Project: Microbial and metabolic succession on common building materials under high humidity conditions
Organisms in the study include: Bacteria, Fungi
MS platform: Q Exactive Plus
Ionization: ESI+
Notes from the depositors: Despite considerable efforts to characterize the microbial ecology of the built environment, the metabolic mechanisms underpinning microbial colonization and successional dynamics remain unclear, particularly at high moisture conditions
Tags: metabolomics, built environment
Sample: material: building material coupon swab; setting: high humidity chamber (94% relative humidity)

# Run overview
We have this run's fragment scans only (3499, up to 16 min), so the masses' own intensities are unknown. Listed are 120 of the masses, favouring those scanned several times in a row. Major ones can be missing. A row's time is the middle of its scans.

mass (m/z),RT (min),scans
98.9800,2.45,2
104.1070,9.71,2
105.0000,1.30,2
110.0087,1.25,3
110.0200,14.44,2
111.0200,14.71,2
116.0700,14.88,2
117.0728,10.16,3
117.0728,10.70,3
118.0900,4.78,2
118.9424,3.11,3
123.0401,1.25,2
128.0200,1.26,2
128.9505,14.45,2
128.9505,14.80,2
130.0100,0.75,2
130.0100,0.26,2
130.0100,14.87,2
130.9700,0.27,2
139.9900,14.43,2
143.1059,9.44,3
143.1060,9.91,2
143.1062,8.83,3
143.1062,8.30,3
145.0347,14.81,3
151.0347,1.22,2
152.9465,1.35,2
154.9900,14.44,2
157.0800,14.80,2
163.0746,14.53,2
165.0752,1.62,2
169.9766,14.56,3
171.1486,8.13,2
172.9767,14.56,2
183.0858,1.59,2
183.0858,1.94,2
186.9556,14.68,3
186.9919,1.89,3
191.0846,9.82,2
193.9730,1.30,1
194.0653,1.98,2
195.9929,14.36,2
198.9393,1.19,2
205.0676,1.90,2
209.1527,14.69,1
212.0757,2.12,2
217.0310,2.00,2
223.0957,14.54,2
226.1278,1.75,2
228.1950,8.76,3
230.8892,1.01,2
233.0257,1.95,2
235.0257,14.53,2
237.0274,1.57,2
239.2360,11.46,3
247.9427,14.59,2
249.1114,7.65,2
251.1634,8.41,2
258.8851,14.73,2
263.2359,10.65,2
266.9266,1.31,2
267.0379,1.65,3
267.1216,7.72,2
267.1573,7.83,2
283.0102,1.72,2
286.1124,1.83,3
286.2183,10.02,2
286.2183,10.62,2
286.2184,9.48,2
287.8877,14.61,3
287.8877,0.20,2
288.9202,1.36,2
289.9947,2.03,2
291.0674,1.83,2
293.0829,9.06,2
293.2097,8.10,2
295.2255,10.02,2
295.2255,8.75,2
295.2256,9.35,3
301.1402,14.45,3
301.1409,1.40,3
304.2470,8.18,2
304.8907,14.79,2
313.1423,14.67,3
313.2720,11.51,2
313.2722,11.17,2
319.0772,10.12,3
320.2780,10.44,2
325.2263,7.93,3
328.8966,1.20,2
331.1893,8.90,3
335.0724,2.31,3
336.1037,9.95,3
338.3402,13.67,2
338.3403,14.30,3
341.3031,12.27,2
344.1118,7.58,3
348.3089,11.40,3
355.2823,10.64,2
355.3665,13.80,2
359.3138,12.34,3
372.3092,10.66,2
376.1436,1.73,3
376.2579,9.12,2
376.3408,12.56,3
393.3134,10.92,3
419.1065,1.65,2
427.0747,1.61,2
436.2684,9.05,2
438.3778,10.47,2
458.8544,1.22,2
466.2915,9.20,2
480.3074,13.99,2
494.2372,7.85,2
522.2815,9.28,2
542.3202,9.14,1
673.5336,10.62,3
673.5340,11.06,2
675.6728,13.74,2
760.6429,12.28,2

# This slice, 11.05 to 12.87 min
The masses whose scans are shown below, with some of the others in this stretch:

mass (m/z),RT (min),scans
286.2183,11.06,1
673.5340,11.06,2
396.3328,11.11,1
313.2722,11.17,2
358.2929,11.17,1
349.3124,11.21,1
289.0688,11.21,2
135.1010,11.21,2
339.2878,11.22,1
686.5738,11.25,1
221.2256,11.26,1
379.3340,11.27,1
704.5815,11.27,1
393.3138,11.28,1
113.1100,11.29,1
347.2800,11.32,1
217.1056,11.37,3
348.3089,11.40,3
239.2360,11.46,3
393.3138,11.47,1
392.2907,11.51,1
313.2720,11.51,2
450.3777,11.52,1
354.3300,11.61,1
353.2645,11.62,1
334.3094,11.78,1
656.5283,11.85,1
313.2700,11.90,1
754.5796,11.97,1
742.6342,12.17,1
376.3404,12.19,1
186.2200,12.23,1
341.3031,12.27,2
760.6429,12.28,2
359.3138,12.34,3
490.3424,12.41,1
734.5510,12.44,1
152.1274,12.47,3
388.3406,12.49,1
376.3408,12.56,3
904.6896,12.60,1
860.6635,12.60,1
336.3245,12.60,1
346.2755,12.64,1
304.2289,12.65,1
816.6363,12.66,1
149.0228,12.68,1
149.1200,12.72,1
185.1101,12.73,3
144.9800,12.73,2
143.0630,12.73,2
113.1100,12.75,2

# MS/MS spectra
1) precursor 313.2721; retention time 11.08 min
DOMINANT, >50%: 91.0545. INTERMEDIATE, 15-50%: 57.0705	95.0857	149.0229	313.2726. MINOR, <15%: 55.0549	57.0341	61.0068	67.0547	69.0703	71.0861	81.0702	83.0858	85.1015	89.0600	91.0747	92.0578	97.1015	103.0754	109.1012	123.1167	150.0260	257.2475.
A weak lead: MG 16:0, C19H38O4, [M+H-H2O]+.
Peaks: 57.0705 = C4H9+; 67.0547 = C5H7+; 69.0703 = C5H9+; 71.0861 = C5H11+; 81.0702 = C6H9+; 85.1015 = C6H13+; 91.0545 = C7H7+; 95.0857 = C7H11+; 97.1015 = C7H13+; 109.1012 = C8H13+; 313.2726 = precursor

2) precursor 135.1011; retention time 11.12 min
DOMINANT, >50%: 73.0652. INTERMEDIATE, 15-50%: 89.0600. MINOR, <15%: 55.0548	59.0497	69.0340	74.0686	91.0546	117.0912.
[M+H]+ of C6H14O3, probably 2-(2-Ethoxyethoxy)ethanol, CCOCCOCCO. Class: Organooxygen compounds.
Peaks: 59.0497 = C3H7O+ loss of C3H8O2; 73.0652 = C4H9O+ (piece *CCOCC); 89.0600 = C4H9O2+ loss of C2H6O
Chance of each structure for C6H14O3 [M+H]+: 0.80 2-(2-Ethoxyethoxy)ethanol, CCOCCOCCO; 0.20 other

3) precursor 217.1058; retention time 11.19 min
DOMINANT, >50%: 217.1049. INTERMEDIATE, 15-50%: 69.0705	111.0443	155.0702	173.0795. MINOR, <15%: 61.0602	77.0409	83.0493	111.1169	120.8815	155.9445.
Fragments with one fitting formula: 155.0702 C8H11O3+, 111.1169 C8H15+, 111.0443 C6H7O2+, 83.0493 C5H7O+, 69.0705 C5H9+. No formula scored well. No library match.

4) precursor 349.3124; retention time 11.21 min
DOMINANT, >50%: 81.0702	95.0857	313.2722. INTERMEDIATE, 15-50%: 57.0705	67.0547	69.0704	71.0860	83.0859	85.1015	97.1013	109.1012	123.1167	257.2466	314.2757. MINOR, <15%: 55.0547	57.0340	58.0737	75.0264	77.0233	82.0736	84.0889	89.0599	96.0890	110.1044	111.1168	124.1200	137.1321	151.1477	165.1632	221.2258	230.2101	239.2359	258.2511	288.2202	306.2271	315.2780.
Likely the lipid MG 16:0 (C19H38O4, [M+NH4]+). What was isolated is the M+1 isotope of that ion.

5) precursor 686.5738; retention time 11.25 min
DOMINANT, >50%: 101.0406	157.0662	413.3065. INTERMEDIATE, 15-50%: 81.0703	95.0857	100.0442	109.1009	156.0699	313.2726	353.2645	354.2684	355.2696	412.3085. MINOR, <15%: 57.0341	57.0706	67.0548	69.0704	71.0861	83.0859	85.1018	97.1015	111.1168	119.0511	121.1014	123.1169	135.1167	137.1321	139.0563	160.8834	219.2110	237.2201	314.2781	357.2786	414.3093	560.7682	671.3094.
Fragments with one fitting formula: 135.1167 C10H15+, 123.1169 C9H15+, 109.1009 C8H13+, 97.1015 C7H13+, 95.0857 C7H11+, 83.0859 C6H11+, 81.0703 C6H9+, 71.0861 C5H11+, 69.0704 C5H9+, 67.0548 C5H7+, 57.0706 C4H9+. No formula scored well. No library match.

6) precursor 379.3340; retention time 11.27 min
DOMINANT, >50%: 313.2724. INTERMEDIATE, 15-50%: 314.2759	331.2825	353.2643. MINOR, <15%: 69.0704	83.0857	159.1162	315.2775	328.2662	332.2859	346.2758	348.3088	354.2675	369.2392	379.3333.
Composition C28H43+; not identified further. This scan alone may not settle the call. Much of the strong signal is not assigned to this ion.

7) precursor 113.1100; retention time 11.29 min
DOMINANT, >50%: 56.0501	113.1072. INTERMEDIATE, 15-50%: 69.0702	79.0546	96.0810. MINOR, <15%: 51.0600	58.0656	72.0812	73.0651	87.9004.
No formula scored well. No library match.

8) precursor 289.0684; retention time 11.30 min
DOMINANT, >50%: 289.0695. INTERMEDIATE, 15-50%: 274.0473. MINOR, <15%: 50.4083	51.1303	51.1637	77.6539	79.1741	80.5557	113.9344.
Ion C15H13O6+, likely [M+H]+ of C15H12O6; structure open. Class: Benzopyrans.
Peaks: 274.0473 = C14H10O6+•; 289.0695 = precursor

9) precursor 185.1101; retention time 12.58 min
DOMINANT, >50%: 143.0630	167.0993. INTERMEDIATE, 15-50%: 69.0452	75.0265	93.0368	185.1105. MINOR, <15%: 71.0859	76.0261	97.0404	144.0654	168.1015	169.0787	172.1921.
Precursor loses H2O to 167.0993, C3H6 to 143.0630. Fragments with one fitting formula: 69.0452 C3H5N2+. No formula scored well. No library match.

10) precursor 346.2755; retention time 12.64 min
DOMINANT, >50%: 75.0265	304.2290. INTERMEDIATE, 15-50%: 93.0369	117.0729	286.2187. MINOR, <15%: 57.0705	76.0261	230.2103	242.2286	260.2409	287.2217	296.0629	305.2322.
Precursor loses C3H6 to 304.2290. Tentative formulas, best first: C19H40NO2S+, score 0.12. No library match.

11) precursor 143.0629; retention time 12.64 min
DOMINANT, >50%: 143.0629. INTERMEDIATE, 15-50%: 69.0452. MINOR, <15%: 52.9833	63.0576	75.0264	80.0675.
Ion C6H11N2S+, likely [M+H]+ of C6H10N2S; structure open.
Peaks: 69.0452 = C3H5N2+ loss of C3H6S; 75.0264 = C3H7S+ loss of C3H4N2; 143.0629 = precursor

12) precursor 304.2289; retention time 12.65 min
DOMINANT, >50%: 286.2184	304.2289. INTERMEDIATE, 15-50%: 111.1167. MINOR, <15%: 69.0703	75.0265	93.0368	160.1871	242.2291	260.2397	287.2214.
Precursor loses H2O to 286.2184. Fragments with one fitting formula: 111.1167 C8H15+, 69.0703 C5H9+. Tentative formulas, best first: C16H34NO2S+, score 0.41. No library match.

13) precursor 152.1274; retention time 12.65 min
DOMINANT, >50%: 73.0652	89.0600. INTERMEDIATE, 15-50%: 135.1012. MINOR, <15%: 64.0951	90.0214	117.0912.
[M+NH4]+ of C6H14O3, probably 2-(2-Ethoxyethoxy)ethanol, CCOCCOCCO.
Peaks: 73.0652 = C4H9O+ (piece *CCOCC); 89.0600 = C4H9O2+; 117.0912 = C6H13O2+ loss of H2O + NH3; 135.1012 = C6H15O3+ loss of NH3
Chance of each structure for C6H14O3 [M+NH4]+: 0.81 2-(2-Ethoxyethoxy)ethanol, CCOCCOCCO; 0.19 other

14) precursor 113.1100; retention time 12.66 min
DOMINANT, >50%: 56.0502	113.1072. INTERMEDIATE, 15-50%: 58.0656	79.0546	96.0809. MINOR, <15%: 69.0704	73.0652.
Fragments with one fitting formula: 56.0502 C3H6N+. No formula scored well. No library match.

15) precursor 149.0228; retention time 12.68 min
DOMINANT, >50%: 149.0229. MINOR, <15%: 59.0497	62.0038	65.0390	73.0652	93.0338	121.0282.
Composition C8H5O3+; not identified further. May be an in-source fragment.

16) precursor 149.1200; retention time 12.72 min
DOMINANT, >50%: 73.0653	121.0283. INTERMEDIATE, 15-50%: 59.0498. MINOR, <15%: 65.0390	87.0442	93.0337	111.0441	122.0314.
No formula scored well. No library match.

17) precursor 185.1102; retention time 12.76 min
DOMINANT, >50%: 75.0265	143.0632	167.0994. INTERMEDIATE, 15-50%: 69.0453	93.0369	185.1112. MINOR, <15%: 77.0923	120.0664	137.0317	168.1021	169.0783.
Precursor loses H2O to 167.0994, C3H6 to 143.0632. Fragments with one fitting formula: 69.0453 C3H5N2+. No formula scored well. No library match.

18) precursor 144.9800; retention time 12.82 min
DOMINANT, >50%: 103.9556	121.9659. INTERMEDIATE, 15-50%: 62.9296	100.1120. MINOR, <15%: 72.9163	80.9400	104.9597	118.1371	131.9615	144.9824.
Likely inorganic or metal-containing ion.

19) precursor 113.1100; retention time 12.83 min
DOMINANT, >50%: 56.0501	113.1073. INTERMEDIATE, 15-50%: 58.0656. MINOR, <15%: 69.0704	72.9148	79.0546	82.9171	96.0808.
No formula scored well. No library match.

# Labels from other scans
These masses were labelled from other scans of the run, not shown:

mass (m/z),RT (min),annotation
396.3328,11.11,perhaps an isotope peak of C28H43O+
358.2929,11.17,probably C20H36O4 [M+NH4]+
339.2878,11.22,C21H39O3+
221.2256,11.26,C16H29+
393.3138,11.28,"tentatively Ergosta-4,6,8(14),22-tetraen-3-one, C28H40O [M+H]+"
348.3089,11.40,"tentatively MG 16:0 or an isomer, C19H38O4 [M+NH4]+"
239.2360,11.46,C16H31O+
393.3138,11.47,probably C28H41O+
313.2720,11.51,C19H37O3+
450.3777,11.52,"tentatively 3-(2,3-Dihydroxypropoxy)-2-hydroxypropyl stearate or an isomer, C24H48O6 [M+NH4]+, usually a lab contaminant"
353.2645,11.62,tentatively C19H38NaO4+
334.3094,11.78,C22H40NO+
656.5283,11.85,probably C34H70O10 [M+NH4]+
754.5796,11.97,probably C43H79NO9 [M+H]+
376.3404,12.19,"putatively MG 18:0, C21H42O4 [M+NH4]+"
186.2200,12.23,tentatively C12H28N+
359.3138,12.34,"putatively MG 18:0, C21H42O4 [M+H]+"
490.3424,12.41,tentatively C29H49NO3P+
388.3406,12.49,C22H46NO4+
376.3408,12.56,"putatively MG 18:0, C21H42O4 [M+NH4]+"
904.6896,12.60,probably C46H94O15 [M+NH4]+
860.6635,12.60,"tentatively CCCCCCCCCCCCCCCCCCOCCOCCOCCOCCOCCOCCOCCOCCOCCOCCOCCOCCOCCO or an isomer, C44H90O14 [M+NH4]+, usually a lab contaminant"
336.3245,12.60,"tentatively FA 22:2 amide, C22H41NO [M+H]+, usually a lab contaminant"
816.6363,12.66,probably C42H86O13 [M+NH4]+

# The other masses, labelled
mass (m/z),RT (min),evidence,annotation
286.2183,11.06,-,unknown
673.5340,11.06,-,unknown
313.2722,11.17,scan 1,"tentatively MG 16:0, C19H38O4 [M+H-H2O]+"
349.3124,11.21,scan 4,perhaps an isotope peak of C19H42NO4+
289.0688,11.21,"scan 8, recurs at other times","probably C15H12O6 [M+H]+ (perhaps background, or a peak's tail)"
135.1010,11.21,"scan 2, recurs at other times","likely 2-(2-Ethoxyethoxy)ethanol, C6H14O3 [M+H]+, usually a lab contaminant (perhaps background, or a peak's tail)"
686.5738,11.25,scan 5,unknown
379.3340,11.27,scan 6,probably C28H43+ (the spectrum may be mixed)
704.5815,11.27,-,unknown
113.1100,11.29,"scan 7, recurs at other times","unknown (perhaps background, or a peak's tail)"
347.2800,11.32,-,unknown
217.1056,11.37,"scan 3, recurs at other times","unknown (perhaps background, or a peak's tail)"
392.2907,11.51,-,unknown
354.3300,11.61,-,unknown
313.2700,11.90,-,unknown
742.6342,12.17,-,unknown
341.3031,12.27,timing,probably [M+H-H2O]+ of the molecule that gives 359.3138 (putatively MG 18:0)
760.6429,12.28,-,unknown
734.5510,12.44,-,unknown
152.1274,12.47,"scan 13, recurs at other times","likely 2-(2-Ethoxyethoxy)ethanol, C6H14O3 [M+NH4]+, usually a lab contaminant (perhaps background, or a peak's tail)"
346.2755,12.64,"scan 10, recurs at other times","unknown (perhaps background, or a peak's tail)"
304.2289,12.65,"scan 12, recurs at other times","unknown (perhaps background, or a peak's tail)"
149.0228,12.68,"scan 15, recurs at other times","probably C8H5O3+ (perhaps background, or a peak's tail)"
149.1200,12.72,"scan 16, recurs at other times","unknown (perhaps background, or a peak's tail)"
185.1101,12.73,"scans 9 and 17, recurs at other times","unknown (perhaps background, or a peak's tail)"
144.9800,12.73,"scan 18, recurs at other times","probably an inorganic or metal-containing ion (perhaps background, or a peak's tail)"
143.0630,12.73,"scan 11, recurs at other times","probably C6H10N2S [M+H]+ (perhaps background, or a peak's tail)"
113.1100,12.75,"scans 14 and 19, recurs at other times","unknown (perhaps background, or a peak's tail)"

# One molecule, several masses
- At 12.34 min, 2 masses probably come from one molecule, putatively MG 18:0 (C21H42O4): 359.3138 [M+H]+ and 341.3031 [M+H-H2O]+.